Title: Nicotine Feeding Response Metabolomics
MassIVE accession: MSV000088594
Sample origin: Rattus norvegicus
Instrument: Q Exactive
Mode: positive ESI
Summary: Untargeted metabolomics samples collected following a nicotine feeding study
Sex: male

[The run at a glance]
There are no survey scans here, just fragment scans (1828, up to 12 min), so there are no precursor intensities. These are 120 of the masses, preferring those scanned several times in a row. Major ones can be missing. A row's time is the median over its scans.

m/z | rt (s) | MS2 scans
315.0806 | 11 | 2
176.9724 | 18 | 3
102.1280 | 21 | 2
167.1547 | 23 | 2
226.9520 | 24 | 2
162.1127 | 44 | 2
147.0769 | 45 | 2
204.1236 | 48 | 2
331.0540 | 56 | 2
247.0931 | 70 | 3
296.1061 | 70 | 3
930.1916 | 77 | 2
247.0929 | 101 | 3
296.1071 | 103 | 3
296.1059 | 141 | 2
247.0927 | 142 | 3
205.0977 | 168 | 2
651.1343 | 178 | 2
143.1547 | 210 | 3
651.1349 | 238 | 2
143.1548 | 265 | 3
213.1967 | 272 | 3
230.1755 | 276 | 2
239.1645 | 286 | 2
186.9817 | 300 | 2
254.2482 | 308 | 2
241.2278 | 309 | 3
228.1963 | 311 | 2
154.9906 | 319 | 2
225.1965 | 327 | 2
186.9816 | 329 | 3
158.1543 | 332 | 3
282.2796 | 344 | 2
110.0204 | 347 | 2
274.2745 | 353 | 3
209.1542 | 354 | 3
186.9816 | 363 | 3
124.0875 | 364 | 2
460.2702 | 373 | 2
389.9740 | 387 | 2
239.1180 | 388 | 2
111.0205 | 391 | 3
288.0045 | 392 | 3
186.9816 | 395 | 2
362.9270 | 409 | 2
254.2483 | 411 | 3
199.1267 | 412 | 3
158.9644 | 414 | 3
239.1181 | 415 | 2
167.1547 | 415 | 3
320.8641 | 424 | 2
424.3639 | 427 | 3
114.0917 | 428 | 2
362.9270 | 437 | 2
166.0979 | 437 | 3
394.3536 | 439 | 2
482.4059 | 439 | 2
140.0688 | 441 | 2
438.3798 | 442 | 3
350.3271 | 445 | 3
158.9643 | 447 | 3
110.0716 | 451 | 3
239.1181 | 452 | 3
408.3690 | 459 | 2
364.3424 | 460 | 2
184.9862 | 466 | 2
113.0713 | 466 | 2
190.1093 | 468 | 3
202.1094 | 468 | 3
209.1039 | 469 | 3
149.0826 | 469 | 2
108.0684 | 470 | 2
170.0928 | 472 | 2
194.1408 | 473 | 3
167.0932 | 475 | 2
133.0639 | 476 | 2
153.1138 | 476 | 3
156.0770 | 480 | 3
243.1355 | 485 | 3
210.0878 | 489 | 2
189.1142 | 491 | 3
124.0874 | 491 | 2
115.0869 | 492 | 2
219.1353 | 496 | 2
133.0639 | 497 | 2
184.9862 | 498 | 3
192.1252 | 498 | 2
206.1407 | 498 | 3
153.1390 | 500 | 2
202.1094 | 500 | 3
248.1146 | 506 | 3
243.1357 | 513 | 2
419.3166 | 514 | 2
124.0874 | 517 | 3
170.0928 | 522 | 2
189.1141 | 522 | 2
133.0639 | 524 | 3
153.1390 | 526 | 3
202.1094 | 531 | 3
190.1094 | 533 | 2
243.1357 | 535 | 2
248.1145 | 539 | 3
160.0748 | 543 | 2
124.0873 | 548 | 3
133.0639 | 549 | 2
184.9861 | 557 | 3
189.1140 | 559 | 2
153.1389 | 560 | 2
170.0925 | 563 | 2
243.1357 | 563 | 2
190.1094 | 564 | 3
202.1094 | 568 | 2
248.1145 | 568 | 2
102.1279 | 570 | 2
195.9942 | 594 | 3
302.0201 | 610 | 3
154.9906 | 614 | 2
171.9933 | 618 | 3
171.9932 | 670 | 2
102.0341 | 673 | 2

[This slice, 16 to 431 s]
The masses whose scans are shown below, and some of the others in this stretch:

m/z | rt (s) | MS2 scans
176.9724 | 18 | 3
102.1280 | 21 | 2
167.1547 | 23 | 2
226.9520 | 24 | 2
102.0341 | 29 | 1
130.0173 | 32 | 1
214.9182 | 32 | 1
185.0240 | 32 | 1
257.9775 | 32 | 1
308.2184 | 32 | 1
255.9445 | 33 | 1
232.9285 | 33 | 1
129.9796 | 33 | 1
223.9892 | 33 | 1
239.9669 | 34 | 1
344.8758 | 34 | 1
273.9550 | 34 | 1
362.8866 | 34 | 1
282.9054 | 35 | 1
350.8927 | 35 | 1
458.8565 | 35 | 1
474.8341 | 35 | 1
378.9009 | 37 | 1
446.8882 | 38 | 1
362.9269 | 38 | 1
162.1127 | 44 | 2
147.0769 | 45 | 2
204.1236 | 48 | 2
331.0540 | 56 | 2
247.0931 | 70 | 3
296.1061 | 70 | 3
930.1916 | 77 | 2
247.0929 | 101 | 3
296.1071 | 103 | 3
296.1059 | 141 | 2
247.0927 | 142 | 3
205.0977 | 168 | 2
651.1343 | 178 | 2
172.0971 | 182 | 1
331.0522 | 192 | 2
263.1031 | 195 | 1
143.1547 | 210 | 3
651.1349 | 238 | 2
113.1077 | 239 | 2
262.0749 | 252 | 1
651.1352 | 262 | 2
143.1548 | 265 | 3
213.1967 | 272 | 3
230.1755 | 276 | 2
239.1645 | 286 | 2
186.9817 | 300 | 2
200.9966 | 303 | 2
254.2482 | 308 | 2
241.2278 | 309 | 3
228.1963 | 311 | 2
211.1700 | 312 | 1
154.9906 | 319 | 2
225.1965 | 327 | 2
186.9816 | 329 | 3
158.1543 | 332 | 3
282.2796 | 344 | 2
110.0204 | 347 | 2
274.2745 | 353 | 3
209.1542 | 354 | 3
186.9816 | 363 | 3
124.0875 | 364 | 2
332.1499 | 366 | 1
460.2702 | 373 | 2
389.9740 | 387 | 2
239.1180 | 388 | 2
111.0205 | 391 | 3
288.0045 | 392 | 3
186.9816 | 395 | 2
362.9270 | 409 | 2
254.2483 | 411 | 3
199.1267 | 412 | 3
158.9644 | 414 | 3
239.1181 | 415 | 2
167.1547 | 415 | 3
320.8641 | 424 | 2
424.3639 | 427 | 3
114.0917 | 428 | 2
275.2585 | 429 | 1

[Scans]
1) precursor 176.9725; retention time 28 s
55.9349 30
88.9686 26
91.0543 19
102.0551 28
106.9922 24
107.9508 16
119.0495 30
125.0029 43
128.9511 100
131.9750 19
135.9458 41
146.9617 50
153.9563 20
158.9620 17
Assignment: Likely inorganic or metal-containing ion. (p = 0.80)

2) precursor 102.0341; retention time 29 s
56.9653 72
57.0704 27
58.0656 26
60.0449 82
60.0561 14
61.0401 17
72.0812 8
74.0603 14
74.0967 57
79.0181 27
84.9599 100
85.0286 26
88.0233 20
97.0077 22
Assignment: Unknown.

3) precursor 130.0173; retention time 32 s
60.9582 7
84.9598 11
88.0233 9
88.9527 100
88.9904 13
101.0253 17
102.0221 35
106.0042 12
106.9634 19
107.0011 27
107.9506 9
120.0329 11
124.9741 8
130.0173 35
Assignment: Neutral losses: CO to 102.0221, C2H7N to 84.9598.

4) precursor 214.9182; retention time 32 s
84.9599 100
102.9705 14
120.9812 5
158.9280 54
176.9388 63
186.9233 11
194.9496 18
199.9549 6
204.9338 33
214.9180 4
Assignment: Likely inorganic or metal-containing ion. (p = 0.80)

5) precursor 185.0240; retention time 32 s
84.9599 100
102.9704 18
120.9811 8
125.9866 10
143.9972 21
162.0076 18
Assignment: Probably not a sample metabolite as such: calcium adduct ion, CaC5H9N2O3+. (p = 0.93)

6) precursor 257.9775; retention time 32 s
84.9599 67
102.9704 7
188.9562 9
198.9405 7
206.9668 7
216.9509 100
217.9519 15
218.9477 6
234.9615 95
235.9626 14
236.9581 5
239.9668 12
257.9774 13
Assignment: Likely inorganic or metal-containing ion. (p = 0.80)

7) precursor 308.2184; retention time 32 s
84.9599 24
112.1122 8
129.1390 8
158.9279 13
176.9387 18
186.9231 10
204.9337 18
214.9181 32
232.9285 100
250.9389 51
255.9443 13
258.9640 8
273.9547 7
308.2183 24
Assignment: Fragments with one fitting formula: 129.1390 C7H17N2+, 112.1122 C7H14N+.

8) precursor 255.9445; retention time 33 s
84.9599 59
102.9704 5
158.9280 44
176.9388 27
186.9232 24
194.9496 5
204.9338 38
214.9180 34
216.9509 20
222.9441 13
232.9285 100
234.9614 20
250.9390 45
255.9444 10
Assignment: Likely inorganic or metal-containing ion. (p = 0.80)

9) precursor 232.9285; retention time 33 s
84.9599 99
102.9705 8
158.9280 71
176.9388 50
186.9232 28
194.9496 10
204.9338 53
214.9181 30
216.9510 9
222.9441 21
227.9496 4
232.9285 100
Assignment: Likely inorganic or metal-containing ion. (p = 0.80)

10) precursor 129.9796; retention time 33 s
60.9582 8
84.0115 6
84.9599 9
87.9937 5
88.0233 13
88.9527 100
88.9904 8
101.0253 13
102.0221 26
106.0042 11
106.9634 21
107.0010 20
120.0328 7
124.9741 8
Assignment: Probably not a sample metabolite as such: nickel adduct ion, NiC3H6NO+. (p = 0.81)

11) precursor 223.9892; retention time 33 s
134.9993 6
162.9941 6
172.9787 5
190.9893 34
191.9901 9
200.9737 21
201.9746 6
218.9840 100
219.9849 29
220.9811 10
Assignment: Likely metal adduct ion. (p = 0.58)

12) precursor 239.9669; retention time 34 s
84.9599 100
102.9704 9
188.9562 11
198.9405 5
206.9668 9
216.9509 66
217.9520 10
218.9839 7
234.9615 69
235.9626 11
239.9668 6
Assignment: Likely inorganic or metal-containing ion. (p = 0.80)

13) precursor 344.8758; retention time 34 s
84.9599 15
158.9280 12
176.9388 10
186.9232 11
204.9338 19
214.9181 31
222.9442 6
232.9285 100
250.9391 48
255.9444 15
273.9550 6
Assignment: Likely inorganic or metal-containing ion. (p = 0.80)

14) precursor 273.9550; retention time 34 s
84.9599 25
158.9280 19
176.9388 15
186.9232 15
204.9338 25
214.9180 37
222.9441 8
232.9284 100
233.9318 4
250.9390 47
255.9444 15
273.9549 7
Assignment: Likely inorganic or metal-containing ion. (p = 0.80)

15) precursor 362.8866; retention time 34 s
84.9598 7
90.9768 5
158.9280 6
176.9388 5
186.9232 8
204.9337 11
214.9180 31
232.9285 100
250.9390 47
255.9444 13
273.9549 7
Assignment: Likely inorganic or metal-containing ion. (p = 0.80)

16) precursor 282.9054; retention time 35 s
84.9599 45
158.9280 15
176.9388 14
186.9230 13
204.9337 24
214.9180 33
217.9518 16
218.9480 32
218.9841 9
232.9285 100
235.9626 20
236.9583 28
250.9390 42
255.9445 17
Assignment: Likely inorganic or metal-containing ion. (p = 0.80)

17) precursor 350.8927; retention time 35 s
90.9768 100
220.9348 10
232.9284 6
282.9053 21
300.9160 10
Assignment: Likely inorganic or metal-containing ion. (p = 0.80)

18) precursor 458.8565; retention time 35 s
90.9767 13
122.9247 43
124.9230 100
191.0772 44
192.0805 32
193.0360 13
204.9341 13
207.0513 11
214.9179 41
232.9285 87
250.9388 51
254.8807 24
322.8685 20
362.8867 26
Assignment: Likely inorganic or metal-containing ion. (p = 0.80)

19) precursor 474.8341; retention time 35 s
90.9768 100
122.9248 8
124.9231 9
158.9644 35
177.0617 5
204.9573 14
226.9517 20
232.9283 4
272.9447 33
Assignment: Likely inorganic or metal-containing ion. (p = 0.80)

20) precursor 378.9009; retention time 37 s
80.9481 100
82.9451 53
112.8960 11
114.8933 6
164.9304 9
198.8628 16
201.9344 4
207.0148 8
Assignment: Likely inorganic or metal-containing ion. (p = 0.80)

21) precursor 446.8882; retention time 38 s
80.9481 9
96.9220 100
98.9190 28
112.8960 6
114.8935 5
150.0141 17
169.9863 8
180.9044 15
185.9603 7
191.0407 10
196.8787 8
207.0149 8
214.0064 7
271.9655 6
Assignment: Likely inorganic or metal-containing ion. (p = 0.80)

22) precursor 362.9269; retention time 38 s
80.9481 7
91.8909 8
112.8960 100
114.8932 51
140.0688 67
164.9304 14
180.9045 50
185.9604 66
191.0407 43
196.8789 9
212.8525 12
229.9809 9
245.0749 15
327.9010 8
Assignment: Likely salt cluster ion. (p = 0.80)

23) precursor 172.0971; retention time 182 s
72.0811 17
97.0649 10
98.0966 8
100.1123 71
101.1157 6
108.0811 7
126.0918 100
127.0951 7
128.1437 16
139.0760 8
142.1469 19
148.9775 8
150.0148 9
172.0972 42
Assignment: C8H14NO3+; most likely C8H13NO3 as [M+H]+. No structure assigned. (p = 0.81).
Fragment ions: 72.0811 C4H10N+ (C4H4O3 lost); 97.0649 C6H9O+ (C2H5NO2 lost); 98.0966 C6H12N+ (C2H2O3 lost); 100.1123 C6H14N+ (C2O3 lost); 108.0811 C7H10N+ (CH2O2 + H2O lost); 126.0918 C7H12NO+ (CH2O2 lost); 172.0972 precursor

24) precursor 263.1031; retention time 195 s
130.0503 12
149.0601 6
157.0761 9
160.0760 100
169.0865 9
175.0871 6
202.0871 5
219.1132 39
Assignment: C13H15N2O4+; most likely C13H14N2O4 as [M+H]+. No structure assigned. (p = 0.96).
Fragment ions: 130.0503 C5H8NO3+ (C8H7NO lost); 149.0601 C9H9O2+ (C4H6N2O2 lost); 157.0761 C10H9N2+ (C3H6O4 lost); 160.0760 C10H10NO+ (C3H5NO3 lost); 169.0865 C9H13O3+ (C4H2N2O lost); 175.0871 C10H11N2O+ (C3H4O3 lost); 202.0871 C12H12NO2+ (CH3NO2 lost); 219.1132 C12H15N2O2+ (CO2 lost)
Possible structures for C13H14N2O4 [M+H]+ (probability): O=C(O)CC(=O)NCCc1c[nH]c2ccc(O)cc12 (in silico): 0.05; 2-acetamido-3-(5-hydroxy-1H-indol-3-yl)propanoic acid, CC(=O)NC(Cc1c[nH]c2ccc(O)cc12)C(=O)O: 0.05; not listed: 0.90

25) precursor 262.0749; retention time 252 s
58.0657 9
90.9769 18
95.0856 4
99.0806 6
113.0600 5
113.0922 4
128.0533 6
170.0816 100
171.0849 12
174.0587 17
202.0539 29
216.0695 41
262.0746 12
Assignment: Ion C10H16NO5S+; neutral C10H15NO5S, RDBE 4; structure open.
Fragment ions: 58.0657 C3H8N+; 95.0856 C7H11+ (C3H5NO5S lost); 99.0806 C6H11O+ (C4H5NO4S lost); 113.0600 C6H9O2+ (C4H7NO3S lost); 128.0533 C6H10NS+ (C4H6O5 lost); 170.0816 C8H12NO3+ (C2H4O2S lost); 174.0587 C7H12NO2S+ (C3H4O3 lost); 202.0539 C8H12NO3S+ (C2H4O2 lost); 216.0695 C9H14NO3S+ (CH2O2 lost); 262.0746 precursor

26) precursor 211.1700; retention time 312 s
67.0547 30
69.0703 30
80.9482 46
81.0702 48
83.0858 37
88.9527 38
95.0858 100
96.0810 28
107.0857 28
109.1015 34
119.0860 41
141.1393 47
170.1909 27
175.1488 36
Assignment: Ion formula C13H23O2+; adduct and structure open. (p = 0.99).
Fragment ions: 67.0547 C5H7+ (C8H16O2 lost); 69.0703 C5H9+ (C8H14O2 lost); 81.0702 C6H9+ (C7H14O2 lost); 83.0858 C6H11+ (C7H12O2 lost); 95.0858 C7H11+ (C6H12O2 lost); 107.0857 C8H11+ (C5H12O2 lost); 109.1015 C8H13+ (C5H10O2 lost); 175.1488 C13H19+ (2 H2O lost)

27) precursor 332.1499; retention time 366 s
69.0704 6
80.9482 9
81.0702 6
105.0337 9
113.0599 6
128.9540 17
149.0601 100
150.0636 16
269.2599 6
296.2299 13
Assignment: Best structure, with high confidence: Diethylene glycol dibenzoate, O=C(OCCOCCOC(=O)c1ccccc1)c1ccccc1 (C18H18O5, [M+NH4]+). (p = 0.94). Class: Benzene and substituted derivatives.
Fragment ions: 69.0704 C5H9+; 81.0702 C6H9+; 105.0337 C7H5O+ benzoyl; 113.0599 C6H9O2+; 149.0601 C9H9O2+ (*CCOC(=O)c1ccccc1)
Possible structures for C18H18O5 [M+NH4]+ (probability): Diethylene glycol dibenzoate, O=C(OCCOCCOC(=O)c1ccccc1)c1ccccc1: 0.94; not listed: 0.06

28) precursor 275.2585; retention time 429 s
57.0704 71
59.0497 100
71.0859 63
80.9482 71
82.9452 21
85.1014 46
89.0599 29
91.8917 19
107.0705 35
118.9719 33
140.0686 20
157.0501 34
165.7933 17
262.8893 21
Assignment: C16H35O3+; most likely C16H34O3 as [M+H]+. No structure assigned. (p = 0.97).
Fragment ions: 57.0704 C4H9+; 59.0497 C3H7O+; 71.0859 C5H11+; 85.1014 C6H13+ (C10H22O3 lost); 107.0705 C4H11O3+ (C12H24 lost)
Possible structures for C16H34O3 [M+H]+ (probability): 1-(1-decoxypropan-2-yloxy)propan-2-ol, CCCCCCCCCCOCC(C)OCC(C)O: 0.36; 2-(2-dodecoxyethoxy)ethanol, CCCCCCCCCCCCOCCOCCO: 0.08; 2-(2-decoxypropoxy)propan-1-ol, CCCCCCCCCCOC(C)COC(C)CO: 0.04; not listed: 0.52

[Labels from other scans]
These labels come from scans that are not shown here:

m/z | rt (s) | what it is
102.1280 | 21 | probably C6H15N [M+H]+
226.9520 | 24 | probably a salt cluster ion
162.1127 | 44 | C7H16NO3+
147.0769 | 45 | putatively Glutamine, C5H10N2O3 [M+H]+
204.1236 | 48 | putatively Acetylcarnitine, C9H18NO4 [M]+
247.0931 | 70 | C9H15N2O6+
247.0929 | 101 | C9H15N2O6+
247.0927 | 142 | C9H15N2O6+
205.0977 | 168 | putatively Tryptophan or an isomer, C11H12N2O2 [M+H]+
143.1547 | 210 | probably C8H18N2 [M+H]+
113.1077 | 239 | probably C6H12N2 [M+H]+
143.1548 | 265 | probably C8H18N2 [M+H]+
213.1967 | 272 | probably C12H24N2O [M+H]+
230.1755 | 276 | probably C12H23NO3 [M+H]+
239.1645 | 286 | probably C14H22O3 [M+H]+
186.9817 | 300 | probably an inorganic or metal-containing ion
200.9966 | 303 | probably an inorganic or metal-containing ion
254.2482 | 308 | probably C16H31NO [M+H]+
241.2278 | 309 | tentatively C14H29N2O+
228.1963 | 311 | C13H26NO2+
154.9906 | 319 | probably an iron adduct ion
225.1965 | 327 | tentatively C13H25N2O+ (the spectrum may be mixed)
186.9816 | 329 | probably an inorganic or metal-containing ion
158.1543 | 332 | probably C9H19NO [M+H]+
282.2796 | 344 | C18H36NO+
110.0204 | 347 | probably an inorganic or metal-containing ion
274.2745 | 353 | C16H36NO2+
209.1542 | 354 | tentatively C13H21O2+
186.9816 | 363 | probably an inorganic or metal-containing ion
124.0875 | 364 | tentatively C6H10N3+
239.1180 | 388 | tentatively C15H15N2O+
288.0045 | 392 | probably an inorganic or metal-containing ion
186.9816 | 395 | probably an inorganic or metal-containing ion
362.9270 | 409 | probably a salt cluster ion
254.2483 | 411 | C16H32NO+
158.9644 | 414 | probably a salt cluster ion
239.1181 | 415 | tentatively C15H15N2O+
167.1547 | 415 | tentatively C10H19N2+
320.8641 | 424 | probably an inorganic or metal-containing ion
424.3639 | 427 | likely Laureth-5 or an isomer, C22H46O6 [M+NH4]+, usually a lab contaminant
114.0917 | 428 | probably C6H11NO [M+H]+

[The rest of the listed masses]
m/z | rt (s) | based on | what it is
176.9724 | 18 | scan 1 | probably an inorganic or metal-containing ion
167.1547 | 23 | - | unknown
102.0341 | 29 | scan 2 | unknown
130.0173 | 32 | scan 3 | unknown
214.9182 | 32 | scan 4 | probably an inorganic or metal-containing ion
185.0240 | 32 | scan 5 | probably a calcium adduct ion
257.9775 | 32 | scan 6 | probably an inorganic or metal-containing ion
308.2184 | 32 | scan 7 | unknown
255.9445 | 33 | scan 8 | probably an inorganic or metal-containing ion
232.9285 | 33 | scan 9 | probably an inorganic or metal-containing ion
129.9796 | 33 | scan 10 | probably a nickel adduct ion
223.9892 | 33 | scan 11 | probably a metal adduct ion
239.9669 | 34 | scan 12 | probably an inorganic or metal-containing ion
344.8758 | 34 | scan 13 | probably an inorganic or metal-containing ion
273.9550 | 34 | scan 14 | probably an inorganic or metal-containing ion
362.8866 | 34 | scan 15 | probably an inorganic or metal-containing ion
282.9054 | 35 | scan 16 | probably an inorganic or metal-containing ion
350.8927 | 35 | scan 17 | probably an inorganic or metal-containing ion
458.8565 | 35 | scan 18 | probably an inorganic or metal-containing ion
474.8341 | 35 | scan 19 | probably an inorganic or metal-containing ion
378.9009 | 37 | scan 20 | probably an inorganic or metal-containing ion
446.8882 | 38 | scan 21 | probably an inorganic or metal-containing ion
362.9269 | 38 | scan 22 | probably a salt cluster ion
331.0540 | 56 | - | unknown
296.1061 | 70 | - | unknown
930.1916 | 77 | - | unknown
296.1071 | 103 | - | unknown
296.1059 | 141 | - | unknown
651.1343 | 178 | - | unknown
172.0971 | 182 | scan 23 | probably C8H13NO3 [M+H]+
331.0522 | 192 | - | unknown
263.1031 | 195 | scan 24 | probably C13H14N2O4 [M+H]+
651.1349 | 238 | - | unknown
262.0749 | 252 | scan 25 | C10H16NO5S+
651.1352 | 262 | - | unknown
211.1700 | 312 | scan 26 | C13H23O2+
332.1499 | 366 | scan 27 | Diethylene glycol dibenzoate, C18H18O5 [M+NH4]+, usually a lab contaminant
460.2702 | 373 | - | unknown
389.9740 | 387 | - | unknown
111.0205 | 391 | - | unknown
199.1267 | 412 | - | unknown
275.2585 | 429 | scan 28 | probably C16H34O3 [M+H]+